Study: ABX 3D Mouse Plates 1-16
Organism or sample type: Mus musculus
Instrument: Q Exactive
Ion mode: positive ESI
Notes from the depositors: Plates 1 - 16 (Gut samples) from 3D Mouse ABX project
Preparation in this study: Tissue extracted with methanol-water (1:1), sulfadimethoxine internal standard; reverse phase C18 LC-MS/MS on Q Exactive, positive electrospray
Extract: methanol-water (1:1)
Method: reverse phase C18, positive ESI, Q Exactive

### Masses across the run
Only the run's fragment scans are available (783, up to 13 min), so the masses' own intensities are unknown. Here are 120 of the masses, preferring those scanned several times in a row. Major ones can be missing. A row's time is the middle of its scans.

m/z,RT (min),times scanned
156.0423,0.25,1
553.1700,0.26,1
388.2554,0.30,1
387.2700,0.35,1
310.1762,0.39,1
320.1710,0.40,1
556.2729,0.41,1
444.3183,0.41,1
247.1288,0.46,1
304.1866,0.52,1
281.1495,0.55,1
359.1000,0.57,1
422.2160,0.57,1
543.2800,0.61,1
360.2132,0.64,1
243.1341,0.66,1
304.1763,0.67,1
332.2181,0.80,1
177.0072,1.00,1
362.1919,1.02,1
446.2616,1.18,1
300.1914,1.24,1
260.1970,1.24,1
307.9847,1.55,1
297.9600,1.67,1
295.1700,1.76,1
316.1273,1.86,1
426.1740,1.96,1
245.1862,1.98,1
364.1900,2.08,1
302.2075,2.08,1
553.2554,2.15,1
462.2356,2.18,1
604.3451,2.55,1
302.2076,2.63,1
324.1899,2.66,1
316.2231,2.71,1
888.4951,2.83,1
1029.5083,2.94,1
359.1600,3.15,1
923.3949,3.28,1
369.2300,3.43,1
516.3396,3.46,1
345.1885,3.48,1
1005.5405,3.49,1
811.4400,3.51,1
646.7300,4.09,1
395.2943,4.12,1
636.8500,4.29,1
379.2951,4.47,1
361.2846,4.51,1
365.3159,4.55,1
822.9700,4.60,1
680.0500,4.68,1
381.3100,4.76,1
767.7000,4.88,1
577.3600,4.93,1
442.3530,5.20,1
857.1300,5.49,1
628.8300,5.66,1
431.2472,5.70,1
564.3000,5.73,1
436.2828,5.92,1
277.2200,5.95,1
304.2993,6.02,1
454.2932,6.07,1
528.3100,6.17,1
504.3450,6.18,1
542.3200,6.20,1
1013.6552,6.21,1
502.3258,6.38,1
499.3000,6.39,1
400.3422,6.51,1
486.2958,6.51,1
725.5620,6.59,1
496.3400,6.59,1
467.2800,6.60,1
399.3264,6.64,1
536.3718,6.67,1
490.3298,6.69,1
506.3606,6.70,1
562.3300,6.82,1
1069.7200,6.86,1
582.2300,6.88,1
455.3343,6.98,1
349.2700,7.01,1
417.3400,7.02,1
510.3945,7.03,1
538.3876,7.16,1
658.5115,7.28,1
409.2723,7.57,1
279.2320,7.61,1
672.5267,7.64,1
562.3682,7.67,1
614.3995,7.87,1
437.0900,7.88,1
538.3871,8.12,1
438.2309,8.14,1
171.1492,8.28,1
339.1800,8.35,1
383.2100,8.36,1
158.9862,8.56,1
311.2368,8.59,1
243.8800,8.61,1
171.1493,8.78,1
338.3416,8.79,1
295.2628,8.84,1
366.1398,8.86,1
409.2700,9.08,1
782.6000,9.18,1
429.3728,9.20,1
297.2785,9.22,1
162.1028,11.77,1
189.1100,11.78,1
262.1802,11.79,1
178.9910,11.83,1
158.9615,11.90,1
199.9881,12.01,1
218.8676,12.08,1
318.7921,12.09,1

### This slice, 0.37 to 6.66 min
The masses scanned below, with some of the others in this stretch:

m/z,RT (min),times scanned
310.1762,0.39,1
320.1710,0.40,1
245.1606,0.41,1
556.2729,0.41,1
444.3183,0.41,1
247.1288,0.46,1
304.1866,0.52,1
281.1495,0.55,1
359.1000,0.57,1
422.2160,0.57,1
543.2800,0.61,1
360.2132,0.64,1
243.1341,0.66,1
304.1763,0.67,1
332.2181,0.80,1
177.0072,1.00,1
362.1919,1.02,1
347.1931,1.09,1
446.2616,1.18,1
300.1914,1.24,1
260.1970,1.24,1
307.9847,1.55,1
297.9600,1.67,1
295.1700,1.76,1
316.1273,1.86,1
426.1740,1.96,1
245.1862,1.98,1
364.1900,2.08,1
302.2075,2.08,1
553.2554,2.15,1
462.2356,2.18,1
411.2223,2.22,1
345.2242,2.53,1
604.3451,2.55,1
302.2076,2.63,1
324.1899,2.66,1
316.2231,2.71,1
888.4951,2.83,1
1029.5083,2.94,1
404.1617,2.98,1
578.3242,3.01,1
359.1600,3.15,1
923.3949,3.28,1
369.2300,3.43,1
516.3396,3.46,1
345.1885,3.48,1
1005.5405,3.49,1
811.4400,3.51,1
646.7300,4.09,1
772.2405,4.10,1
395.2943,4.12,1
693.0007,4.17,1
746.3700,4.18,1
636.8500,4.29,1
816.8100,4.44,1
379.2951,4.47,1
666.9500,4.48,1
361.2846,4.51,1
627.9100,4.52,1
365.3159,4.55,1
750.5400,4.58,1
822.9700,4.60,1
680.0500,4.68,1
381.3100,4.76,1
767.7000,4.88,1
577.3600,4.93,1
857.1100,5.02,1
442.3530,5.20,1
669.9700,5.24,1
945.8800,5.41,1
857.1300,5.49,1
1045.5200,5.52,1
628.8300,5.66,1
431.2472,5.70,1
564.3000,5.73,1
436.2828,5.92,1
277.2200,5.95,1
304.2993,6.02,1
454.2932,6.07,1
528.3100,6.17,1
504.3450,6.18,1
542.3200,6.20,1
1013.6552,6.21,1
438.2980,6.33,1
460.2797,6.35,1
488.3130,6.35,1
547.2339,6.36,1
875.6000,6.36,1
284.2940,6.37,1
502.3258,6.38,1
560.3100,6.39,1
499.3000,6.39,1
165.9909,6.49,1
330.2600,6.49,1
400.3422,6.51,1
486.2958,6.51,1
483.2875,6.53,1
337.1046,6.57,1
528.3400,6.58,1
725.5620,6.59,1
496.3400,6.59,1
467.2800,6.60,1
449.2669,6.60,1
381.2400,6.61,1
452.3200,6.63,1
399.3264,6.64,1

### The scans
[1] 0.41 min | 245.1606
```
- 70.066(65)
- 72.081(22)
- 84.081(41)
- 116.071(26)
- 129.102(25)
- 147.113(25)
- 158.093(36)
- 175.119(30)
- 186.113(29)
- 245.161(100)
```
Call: Likely formula C10H20N4O3 ([M+H]+, ion C10H21N4O3+). Confidence 0.86. Class: Carboxylic acids and derivatives.
Peaks: 245.161: C10H21N4O3+ precursor | 186.113: C9H16NO3+ loss of CH5N3 | 175.119: C6H15N4O2+ loss of C4H6O | 158.093: C6H12N3O2+ loss of C4H9NO | 147.113: C6H15N2O2+ loss of C4H6N2O | 129.102: C6H13N2O+ | 116.071: C5H10NO2+ | 84.081: C5H10N+ | 72.081: C4H10N+ | 70.066: C4H8N+
Possible structures for C10H20N4O3 [M+H]+ (probability): 0.07 C4:0 N-Acyl Arginine, CCCC(=O)NC(CCCNC(=N)N)C(=O)O (in silico) | 0.04 CC(C)C(=O)NC(CCCNC(=N)N)C(=O)O (in silico) | 0.89 other

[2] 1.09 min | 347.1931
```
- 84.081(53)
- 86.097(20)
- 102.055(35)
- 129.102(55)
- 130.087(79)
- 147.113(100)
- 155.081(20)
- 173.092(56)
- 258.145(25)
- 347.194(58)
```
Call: Level 3: related to the [M+H]+ ion of alanylprolyllysine, CC(N)C(=O)N1CCCC1C(=O)NC(CCCCN)C(=O)O, with +O2 (+31.9898 Da). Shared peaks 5, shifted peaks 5. Ion C14H27N4O6+, neutral C14H26N4O6. Treat the relationship as a lead only.
Peaks: 347.194: C14H27N4O6+ precursor | 258.145: C11H20N3O4+ loss of C3H7NO2 | 173.092: C7H13N2O3+ | 147.113: C6H15N2O2+ | 130.087: C6H12NO2+ | 129.102: C6H13N2O+ | 102.055: C4H8NO2+ | 84.081: C5H10N+

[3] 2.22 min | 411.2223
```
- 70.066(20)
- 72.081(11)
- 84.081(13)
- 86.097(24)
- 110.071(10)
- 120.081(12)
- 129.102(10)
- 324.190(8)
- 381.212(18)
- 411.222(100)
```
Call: Composition C19H31N4O6+; not identified further. Possibly formed in the source. Confidence 0.93.
Peaks: 411.222: C19H31N4O6+ precursor | 129.102: C6H13N2O+ | 120.081: C8H10N+ | 110.071: C5H8N3+ | 86.097: C5H12N+ | 84.081: C5H10N+ | 72.081: C4H10N+ | 70.066: C4H8N+

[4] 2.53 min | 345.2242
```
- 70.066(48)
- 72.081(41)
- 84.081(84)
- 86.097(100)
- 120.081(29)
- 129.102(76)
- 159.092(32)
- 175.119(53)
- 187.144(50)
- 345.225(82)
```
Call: C14H29N6O4+ fits the precursor's mass; [M+H]+ of C14H28N6O4. Structure not assigned.
Peaks: 345.225: C14H29N6O4+ precursor | 187.144: C9H19N2O2+ | 175.119: C6H15N4O2+ | 159.092: C10H11N2+ | 129.102: C6H13N2O+ | 120.081: C8H10N+ | 86.097: C5H12N+ | 84.081: C5H10N+ | 72.081: C4H10N+ | 70.066: C4H8N+

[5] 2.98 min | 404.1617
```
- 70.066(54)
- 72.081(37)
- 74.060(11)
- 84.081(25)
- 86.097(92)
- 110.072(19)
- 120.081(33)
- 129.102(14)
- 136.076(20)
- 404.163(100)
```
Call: Small ions: 136.076 C8H10NO+, 129.102 C6H13N2O+, 120.081 C8H10N+, 110.072 C5H8N3+, 86.097 C5H12N+, 84.081 C5H10N+, 74.060 C3H8NO+, 72.081 C4H10N+, 70.066 C4H8N+. Commonly read as 136.076 (tyrosine immonium), 120.081 (phenylalanine immonium), 110.072 (histidine immonium), though other structures fit.

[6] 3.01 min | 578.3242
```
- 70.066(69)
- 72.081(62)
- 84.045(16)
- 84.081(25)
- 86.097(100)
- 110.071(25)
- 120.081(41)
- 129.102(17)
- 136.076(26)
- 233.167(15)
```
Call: Composition C25H48N5O8S+; not identified further. This ion alone may not settle the call. Confidence 0.90.
Peaks: 136.076: C8H10NO+ | 129.102: C6H13N2O+ | 120.081: C8H10N+ | 110.071: C5H8N3+ | 86.097: C5H12N+ | 84.081: C5H10N+ | 84.045: C4H6NO+ | 72.081: C4H10N+ | 70.066: C4H8N+

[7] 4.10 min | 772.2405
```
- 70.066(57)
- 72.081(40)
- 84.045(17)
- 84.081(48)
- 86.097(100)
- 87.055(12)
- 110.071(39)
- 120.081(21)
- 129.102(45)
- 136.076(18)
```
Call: Small ions: 136.076 C8H10NO+, 129.102 C6H13N2O+, 120.081 C8H10N+, 110.071 C5H8N3+, 87.055 C3H7N2O+, 86.097 C5H12N+, 84.081 C5H10N+, 84.045 C4H6NO+, 72.081 C4H10N+, 70.066 C4H8N+. Commonly read as 136.076 (tyrosine immonium), 120.081 (phenylalanine immonium), 110.071 (histidine immonium), though other structures fit.

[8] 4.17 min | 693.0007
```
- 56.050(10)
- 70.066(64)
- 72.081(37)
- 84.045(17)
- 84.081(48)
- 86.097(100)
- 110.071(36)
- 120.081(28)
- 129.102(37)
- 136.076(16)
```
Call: Small ions: 136.076 C8H10NO+, 129.102 C6H13N2O+, 120.081 C8H10N+, 110.071 C5H8N3+, 86.097 C5H12N+, 84.081 C5H10N+, 84.045 C4H6NO+, 72.081 C4H10N+, 70.066 C4H8N+, 56.050 C3H6N+. Commonly read as 136.076 (tyrosine immonium), 120.081 (phenylalanine immonium), 110.071 (histidine immonium), though other structures fit.

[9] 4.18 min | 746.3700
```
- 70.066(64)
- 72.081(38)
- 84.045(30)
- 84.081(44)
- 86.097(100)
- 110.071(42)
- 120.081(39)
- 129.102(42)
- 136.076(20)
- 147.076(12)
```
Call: Tentative formulas, best first: C34H56N3O15+ 0.34. Small ions: 147.076 C5H11N2O3+, 136.076 C8H10NO+, 129.102 C6H13N2O+, 120.081 C8H10N+, 110.071 C5H8N3+, 86.097 C5H12N+, 84.081 C5H10N+, 84.045 C4H6NO+, 72.081 C4H10N+, 70.066 C4H8N+. Commonly read as 136.076 (tyrosine immonium), 120.081 (phenylalanine immonium), 110.071 (histidine immonium), though other structures fit.

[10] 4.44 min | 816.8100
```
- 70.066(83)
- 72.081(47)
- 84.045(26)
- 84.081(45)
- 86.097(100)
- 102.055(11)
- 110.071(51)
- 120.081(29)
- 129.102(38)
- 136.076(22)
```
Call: Small ions: 136.076 C8H10NO+, 129.102 C6H13N2O+, 120.081 C8H10N+, 110.071 C5H8N3+, 102.055 C4H8NO2+, 86.097 C5H12N+, 84.081 C5H10N+, 84.045 C4H6NO+, 72.081 C4H10N+, 70.066 C4H8N+. Commonly read as 136.076 (tyrosine immonium), 120.081 (phenylalanine immonium), 110.071 (histidine immonium), though other structures fit.

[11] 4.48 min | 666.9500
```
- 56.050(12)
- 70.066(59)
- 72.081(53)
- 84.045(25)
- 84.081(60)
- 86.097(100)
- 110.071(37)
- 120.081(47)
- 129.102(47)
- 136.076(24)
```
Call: Small ions: 136.076 C8H10NO+, 129.102 C6H13N2O+, 120.081 C8H10N+, 110.071 C5H8N3+, 86.097 C5H12N+, 84.081 C5H10N+, 84.045 C4H6NO+, 72.081 C4H10N+, 70.066 C4H8N+, 56.050 C3H6N+. Commonly read as 136.076 (tyrosine immonium), 120.081 (phenylalanine immonium), 110.071 (histidine immonium), though other structures fit.

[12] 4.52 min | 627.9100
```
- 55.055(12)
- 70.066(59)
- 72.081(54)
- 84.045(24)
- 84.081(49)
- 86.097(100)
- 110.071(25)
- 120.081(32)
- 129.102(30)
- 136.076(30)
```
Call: Small ions: 136.076 C8H10NO+, 129.102 C6H13N2O+, 120.081 C8H10N+, 110.071 C5H8N3+, 86.097 C5H12N+, 84.081 C5H10N+, 84.045 C4H6NO+, 72.081 C4H10N+, 70.066 C4H8N+, 55.055 C4H7+. Commonly read as 136.076 (tyrosine immonium), 120.081 (phenylalanine immonium), 110.071 (histidine immonium), though other structures fit.

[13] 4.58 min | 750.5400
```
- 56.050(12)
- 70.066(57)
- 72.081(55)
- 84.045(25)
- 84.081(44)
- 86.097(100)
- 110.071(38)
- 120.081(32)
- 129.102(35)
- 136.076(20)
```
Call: Small ions: 136.076 C8H10NO+, 129.102 C6H13N2O+, 120.081 C8H10N+, 110.071 C5H8N3+, 86.097 C5H12N+, 84.081 C5H10N+, 84.045 C4H6NO+, 72.081 C4H10N+, 70.066 C4H8N+, 56.050 C3H6N+. Commonly read as 136.076 (tyrosine immonium), 120.081 (phenylalanine immonium), 110.071 (histidine immonium), though other structures fit.

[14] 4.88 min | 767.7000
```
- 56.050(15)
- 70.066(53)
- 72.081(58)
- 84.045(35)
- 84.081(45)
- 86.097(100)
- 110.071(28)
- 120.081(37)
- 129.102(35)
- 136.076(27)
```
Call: Small ions: 136.076 C8H10NO+, 129.102 C6H13N2O+, 120.081 C8H10N+, 110.071 C5H8N3+, 86.097 C5H12N+, 84.081 C5H10N+, 84.045 C4H6NO+, 72.081 C4H10N+, 70.066 C4H8N+, 56.050 C3H6N+. Commonly read as 136.076 (tyrosine immonium), 120.081 (phenylalanine immonium), 110.071 (histidine immonium), though other structures fit.

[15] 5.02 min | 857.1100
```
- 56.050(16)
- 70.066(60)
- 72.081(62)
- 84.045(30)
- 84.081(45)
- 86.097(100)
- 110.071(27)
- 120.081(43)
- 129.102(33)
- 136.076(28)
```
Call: Small ions: 136.076 C8H10NO+, 129.102 C6H13N2O+, 120.081 C8H10N+, 110.071 C5H8N3+, 86.097 C5H12N+, 84.081 C5H10N+, 84.045 C4H6NO+, 72.081 C4H10N+, 70.066 C4H8N+, 56.050 C3H6N+. Commonly read as 136.076 (tyrosine immonium), 120.081 (phenylalanine immonium), 110.071 (histidine immonium), though other structures fit.

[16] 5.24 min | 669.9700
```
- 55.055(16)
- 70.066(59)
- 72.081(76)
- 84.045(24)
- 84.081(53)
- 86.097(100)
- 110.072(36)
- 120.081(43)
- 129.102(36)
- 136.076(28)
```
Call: Small ions: 136.076 C8H10NO+, 129.102 C6H13N2O+, 120.081 C8H10N+, 110.072 C5H8N3+, 86.097 C5H12N+, 84.081 C5H10N+, 84.045 C4H6NO+, 72.081 C4H10N+, 70.066 C4H8N+, 55.055 C4H7+. Commonly read as 136.076 (tyrosine immonium), 120.081 (phenylalanine immonium), 110.072 (histidine immonium), though other structures fit.

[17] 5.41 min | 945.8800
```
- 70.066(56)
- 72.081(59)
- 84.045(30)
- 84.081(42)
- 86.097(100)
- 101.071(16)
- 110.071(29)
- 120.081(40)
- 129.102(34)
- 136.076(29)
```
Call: Small ions: 136.076 C8H10NO+, 129.102 C6H13N2O+, 120.081 C8H10N+, 110.071 C5H8N3+, 101.071 C4H9N2O+, 86.097 C5H12N+, 84.081 C5H10N+, 84.045 C4H6NO+, 72.081 C4H10N+, 70.066 C4H8N+. Commonly read as 136.076 (tyrosine immonium), 120.081 (phenylalanine immonium), 110.071 (histidine immonium), though other structures fit.

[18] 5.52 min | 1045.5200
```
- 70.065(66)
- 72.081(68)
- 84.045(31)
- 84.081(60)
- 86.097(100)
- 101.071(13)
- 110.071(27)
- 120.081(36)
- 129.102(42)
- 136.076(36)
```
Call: Small ions: 136.076 C8H10NO+, 129.102 C6H13N2O+, 120.081 C8H10N+, 110.071 C5H8N3+, 101.071 C4H9N2O+, 86.097 C5H12N+, 84.081 C5H10N+, 84.045 C4H6NO+, 72.081 C4H10N+, 70.065 C4H8N+. Commonly read as 136.076 (tyrosine immonium), 120.081 (phenylalanine immonium), 110.071 (histidine immonium), though other structures fit.

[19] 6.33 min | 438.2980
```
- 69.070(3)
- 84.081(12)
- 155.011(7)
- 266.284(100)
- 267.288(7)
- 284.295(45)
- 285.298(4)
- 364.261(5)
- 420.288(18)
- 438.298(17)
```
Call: Lipid LPE O-16:1 (C21H44NO6P, [M+H]+), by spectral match.
Peaks: 438.298: C21H45NO6P+ precursor | 420.288: C21H43NO5P+ loss of H2O | 364.261: C18H39NO4P+ loss of C3H6O2 | 284.295: C18H38NO+ | 266.284: C18H36N+ | 155.011: C3H8O5P+ | 84.081: C5H10N+

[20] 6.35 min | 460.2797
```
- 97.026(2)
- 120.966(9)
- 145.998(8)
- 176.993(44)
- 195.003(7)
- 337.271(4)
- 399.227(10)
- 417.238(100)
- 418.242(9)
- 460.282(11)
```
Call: Appears at about the same time as scan 19, and the two masses fit one molecule, C21H44NO6P, as [M+H]+ there and [M+Na]+ here. Tentatively the lipid LPE O-16:1 (C21H44NO6P, [M+Na]+). Confidence 0.54.
Peaks: 460.282: C21H44NNaO6P+ precursor | 417.238: C19H39NaO6P+ loss of C2H5N | 399.227: C19H37NaO5P+ loss of C2H7NO | 195.003: C3H9NaO6P+ | 176.993: C3H7NaO5P+ | 145.998: C2H6NNaO3P+

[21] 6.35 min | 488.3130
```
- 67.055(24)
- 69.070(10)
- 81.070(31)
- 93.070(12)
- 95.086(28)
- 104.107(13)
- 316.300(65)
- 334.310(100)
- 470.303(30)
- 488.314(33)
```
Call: Tentatively the lipid LPE O-18:1 (C23H48NO6P, [M+Na]+). This ion alone may not settle the call. Confidence 0.68.
Peaks: 488.314: C23H48NNaO6P+ precursor | 470.303: C23H46NNaO5P+ loss of H2O | 334.310: C22H40NO+ | 316.300: C22H38N+ | 104.107: C5H14NO+ | 95.086: C7H11+ | 93.070: C7H9+ | 81.070: C6H9+ | 69.070: C5H9+ | 67.055: C5H7+

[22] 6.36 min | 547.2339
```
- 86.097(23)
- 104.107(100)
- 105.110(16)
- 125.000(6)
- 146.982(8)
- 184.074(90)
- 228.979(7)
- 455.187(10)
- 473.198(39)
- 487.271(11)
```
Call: Small ions: 104.107 C5H14NO+, 86.097 C5H12N+. Commonly read as 104.107 (choline), though other structures fit.

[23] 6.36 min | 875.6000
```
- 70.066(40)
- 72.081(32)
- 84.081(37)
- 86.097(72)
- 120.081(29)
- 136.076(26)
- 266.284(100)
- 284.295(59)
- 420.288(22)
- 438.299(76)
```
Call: Small ions: 136.076 C8H10NO+, 120.081 C8H10N+, 86.097 C5H12N+, 84.081 C5H10N+, 72.081 C4H10N+, 70.066 C4H8N+. Commonly read as 136.076 (tyrosine immonium), 120.081 (phenylalanine immonium), 86.097 (leucine or isoleucine immonium), though other structures fit.

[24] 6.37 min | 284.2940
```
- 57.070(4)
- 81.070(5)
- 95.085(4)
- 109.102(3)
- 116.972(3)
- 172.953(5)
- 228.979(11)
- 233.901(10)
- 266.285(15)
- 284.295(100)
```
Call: Composition C18H38NO+; not identified further. Possibly formed in the source. Confidence 0.94.
Peaks: 284.295: C18H38NO+ precursor | 266.285: C18H36N+ loss of H2O | 109.102: C8H13+ | 95.085: C7H11+ | 81.070: C6H9+ | 57.070: C4H9+

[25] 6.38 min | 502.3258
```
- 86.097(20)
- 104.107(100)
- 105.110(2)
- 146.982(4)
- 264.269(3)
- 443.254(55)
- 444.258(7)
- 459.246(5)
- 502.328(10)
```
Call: Likely formula C24H50NO6P ([M+Na]+, ion C24H50NNaO6P+). Confidence 1.00.
Peaks: 502.328: C24H50NNaO6P+ precursor | 443.254: C21H41NaO6P+ loss of C3H9N | 146.982: C2H5NaO4P+ | 104.107: C5H14NO+ | 86.097: C5H12N+

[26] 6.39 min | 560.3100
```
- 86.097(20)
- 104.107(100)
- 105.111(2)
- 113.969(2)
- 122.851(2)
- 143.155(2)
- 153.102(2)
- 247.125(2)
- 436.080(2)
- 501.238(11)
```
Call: Probably LPC 18:1, C26H52NO7P, as [M+K]+. Confidence 0.89.
Peaks: 501.238: C23H43KO7P+ loss of C3H9N | 104.107: C5H14NO+ | 86.097: C5H12N+

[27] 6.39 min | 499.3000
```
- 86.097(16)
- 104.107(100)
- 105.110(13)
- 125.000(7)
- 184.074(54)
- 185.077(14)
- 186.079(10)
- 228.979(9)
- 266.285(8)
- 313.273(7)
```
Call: Small ions: 104.107 C5H14NO+, 86.097 C5H12N+. Commonly read as 104.107 (choline), though other structures fit.

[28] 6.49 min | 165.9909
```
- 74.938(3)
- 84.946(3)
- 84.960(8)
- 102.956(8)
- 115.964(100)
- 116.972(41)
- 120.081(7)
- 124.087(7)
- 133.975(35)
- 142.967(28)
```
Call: Likely inorganic or metal-containing ion. Confidence 0.80.

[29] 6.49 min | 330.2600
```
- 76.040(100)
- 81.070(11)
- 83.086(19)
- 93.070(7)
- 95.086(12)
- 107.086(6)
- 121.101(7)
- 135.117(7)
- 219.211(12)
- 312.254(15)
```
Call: Small ions: 121.101 C9H13+, 107.086 C8H11+, 95.086 C7H11+, 93.070 C7H9+, 83.086 C6H11+, 81.070 C6H9+, 76.040 C2H6NO2+.

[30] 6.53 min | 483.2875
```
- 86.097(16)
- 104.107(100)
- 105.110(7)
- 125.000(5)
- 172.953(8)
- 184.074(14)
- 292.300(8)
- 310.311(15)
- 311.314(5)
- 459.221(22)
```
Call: Small ions: 104.107 C5H14NO+, 86.097 C5H12N+. Commonly read as 104.107 (choline), though other structures fit.

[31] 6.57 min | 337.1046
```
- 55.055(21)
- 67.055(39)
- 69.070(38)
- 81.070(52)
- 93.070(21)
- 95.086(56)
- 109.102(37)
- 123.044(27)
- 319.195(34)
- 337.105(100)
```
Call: Likely formula C18H18O5 ([M+Na]+, ion C18H18NaO5+). Confidence 0.76.
Peaks: 337.105: C18H18NaO5+ precursor | 123.044: C7H7O2+ | 109.102: C8H13+ | 95.086: C7H11+ | 93.070: C7H9+ | 81.070: C6H9+ | 69.070: C5H9+ | 67.055: C5H7+ | 55.055: C4H7+

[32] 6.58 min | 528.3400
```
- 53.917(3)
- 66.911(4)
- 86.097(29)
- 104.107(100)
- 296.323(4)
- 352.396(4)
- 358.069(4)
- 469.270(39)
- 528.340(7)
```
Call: Probably LPC O-18:2, C26H52NO6P, as [M+Na]+. Confidence 0.83.
Peaks: 528.340: C26H52NNaO6P+ precursor | 469.270: C23H43NaO6P+ loss of C3H9N | 352.396: C24H50N+ | 104.107: C5H14NO+ | 86.097: C5H12N+

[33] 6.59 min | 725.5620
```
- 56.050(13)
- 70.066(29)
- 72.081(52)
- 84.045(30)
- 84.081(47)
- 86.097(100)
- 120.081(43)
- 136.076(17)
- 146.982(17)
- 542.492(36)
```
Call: Small ions: 136.076 C8H10NO+, 120.081 C8H10N+, 86.097 C5H12N+, 84.081 C5H10N+, 84.045 C4H6NO+, 72.081 C4H10N+, 70.066 C4H8N+, 56.050 C3H6N+. Commonly read as 136.076 (tyrosine immonium), 120.081 (phenylalanine immonium), 86.097 (leucine or isoleucine immonium), though other structures fit.

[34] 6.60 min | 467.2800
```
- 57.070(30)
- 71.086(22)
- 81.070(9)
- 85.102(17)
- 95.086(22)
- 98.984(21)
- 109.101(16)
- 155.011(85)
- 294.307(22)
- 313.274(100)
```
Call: Small ions: 109.101 C8H13+, 95.086 C7H11+, 85.102 C6H13+, 81.070 C6H9+, 71.086 C5H11+, 57.070 C4H9+.

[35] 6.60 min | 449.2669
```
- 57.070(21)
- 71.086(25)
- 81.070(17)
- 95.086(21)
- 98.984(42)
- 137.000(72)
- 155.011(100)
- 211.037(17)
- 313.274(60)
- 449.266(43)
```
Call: Likely formula C22H41O7P ([M+H]+, ion C22H42O7P+). This ion alone may not settle the call. Confidence 0.71.
Peaks: 449.266: C22H42O7P+ precursor | 313.274: C19H37O3+ | 211.037: C6H12O6P+ | 155.011: C3H8O5P+ | 137.000: C3H6O4P+ | 98.984: H4O4P+ | 95.086: C7H11+ | 81.070: C6H9+ | 71.086: C5H11+ | 57.070: C4H9+

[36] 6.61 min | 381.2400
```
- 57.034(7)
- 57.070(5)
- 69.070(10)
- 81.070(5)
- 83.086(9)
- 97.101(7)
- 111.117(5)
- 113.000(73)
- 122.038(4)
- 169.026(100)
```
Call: Tentative formulas, best first: C18H38O6P+ 0.67; C23H34NaO3+ 0.10. Top candidate: [M+H]+ of C18H37O6P. Under C18H38O6P+: fragments: 169.026 C4H10O5P+, 113.000 CH6O4P+, 111.117 C8H15+, 97.101 C7H13+, 83.086 C6H11+, 81.070 C6H9+, 69.070 C5H9+, 57.070 C4H9+, 57.034 C3H5O+.

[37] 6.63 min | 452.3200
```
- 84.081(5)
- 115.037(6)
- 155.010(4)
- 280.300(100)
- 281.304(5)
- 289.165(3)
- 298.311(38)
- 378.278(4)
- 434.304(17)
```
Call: Tentative formulas, best first: C26H46NO3S+ 0.26. Small ions: 84.081 C5H10N+.

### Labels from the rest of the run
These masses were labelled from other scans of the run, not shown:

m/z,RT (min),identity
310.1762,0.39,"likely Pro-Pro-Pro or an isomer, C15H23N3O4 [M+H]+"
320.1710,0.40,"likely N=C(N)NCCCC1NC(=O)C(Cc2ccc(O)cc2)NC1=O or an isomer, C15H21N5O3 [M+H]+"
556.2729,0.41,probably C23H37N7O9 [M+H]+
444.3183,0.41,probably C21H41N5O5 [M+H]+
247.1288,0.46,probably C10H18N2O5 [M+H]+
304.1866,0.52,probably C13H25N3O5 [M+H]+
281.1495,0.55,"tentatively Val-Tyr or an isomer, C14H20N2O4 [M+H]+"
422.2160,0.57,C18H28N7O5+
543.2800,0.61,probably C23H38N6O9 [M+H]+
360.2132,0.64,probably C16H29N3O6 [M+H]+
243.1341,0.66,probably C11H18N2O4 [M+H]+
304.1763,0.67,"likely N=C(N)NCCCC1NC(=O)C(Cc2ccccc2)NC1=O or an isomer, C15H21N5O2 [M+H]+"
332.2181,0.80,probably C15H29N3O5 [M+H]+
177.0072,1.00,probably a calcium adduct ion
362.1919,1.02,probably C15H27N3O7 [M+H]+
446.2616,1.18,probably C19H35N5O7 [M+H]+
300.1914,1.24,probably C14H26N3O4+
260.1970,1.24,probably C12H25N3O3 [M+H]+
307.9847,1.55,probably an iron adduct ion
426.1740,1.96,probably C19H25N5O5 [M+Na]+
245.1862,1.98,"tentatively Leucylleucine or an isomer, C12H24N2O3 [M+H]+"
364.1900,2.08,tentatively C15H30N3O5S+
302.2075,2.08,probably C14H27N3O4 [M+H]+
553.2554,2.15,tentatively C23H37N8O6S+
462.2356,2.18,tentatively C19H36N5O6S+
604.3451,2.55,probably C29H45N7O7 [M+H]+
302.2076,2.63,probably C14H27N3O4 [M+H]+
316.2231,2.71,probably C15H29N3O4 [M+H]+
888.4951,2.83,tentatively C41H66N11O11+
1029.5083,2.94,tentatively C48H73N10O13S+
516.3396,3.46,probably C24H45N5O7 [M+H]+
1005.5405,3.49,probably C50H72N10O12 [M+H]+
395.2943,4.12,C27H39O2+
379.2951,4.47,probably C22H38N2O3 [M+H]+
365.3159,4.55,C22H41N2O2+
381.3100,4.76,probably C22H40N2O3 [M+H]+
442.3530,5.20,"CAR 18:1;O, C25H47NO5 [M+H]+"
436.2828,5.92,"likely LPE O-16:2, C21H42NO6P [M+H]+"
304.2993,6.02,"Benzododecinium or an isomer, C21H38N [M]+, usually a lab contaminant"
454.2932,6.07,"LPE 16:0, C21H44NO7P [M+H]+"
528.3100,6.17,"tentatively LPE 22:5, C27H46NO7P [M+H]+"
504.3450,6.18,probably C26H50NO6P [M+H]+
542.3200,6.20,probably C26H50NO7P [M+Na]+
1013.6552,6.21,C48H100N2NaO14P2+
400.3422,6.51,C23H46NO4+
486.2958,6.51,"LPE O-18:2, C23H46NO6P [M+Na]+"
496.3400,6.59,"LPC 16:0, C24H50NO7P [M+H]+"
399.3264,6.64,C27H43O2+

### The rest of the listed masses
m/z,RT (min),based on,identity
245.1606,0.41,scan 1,probably C10H20N4O3 [M+H]+
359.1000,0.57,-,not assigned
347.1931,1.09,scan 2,probably C14H26N4O6 [M+H]+
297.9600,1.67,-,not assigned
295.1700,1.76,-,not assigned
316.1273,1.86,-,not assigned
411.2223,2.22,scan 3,probably C19H31N4O6+
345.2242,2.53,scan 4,probably C14H28N6O4 [M+H]+
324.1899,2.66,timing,probably [M+Na]+ of the molecule that gives 302.2076 (C14H27N3O4)
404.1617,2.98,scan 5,not assigned
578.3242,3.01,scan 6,probably C25H48N5O8S+
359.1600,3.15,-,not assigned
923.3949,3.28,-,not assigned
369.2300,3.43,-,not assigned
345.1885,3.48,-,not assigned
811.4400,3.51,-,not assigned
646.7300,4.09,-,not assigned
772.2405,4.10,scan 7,not assigned
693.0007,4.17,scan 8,not assigned
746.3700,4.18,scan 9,not assigned
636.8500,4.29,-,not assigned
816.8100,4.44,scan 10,not assigned
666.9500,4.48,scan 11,not assigned
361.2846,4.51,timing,probably [M+H-H2O]+ of the molecule that gives 379.2951 (C22H38N2O3)
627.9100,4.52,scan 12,not assigned
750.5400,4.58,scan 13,not assigned
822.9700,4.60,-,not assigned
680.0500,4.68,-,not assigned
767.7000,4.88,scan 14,not assigned
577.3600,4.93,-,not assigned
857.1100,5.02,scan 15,not assigned
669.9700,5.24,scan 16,not assigned
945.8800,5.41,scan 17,not assigned
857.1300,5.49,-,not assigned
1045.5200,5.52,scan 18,not assigned
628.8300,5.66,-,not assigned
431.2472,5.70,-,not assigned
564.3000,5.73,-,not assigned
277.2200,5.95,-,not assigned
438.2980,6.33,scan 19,"putatively LPE O-16:1, C21H44NO6P [M+H]+"
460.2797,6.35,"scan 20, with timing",probably [M+Na]+ of the molecule that gives 438.2980 (putatively LPE O-16:1)
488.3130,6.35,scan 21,"tentatively LPE O-18:1, C23H48NO6P [M+Na]+"
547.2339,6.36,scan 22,not assigned
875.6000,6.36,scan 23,not assigned
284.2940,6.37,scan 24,C18H38NO+
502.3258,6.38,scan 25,probably C24H50NO6P [M+Na]+
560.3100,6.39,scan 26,"likely LPC 18:1, C26H52NO7P [M+K]+"
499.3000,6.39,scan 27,not assigned
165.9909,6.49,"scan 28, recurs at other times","probably an inorganic or metal-containing ion (perhaps background, or a peak's tail)"
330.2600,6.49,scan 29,not assigned
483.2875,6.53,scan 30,not assigned
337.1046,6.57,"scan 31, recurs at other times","probably C18H18O5 [M+Na]+ (perhaps background, or a peak's tail)"
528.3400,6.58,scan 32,"likely LPC O-18:2, C26H52NO6P [M+Na]+"
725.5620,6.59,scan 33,not assigned
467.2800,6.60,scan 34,not assigned
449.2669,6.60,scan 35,probably C22H41O7P [M+H]+
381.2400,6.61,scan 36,not assigned
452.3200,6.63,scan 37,not assigned

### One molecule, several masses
- At 2.63 min, 2 masses probably come from one molecule, C14H27N3O4: 302.2076 [M+H]+ and 324.1899 [M+Na]+.
- At 4.47 min, 2 masses probably come from one molecule, C22H38N2O3: 379.2951 [M+H]+ and 361.2846 [M+H-H2O]+.
- At 6.33 min, 2 masses probably come from one molecule, putatively LPE O-16:1 (C21H44NO6P): 438.2980 [M+H]+ and 460.2797 [M+Na]+.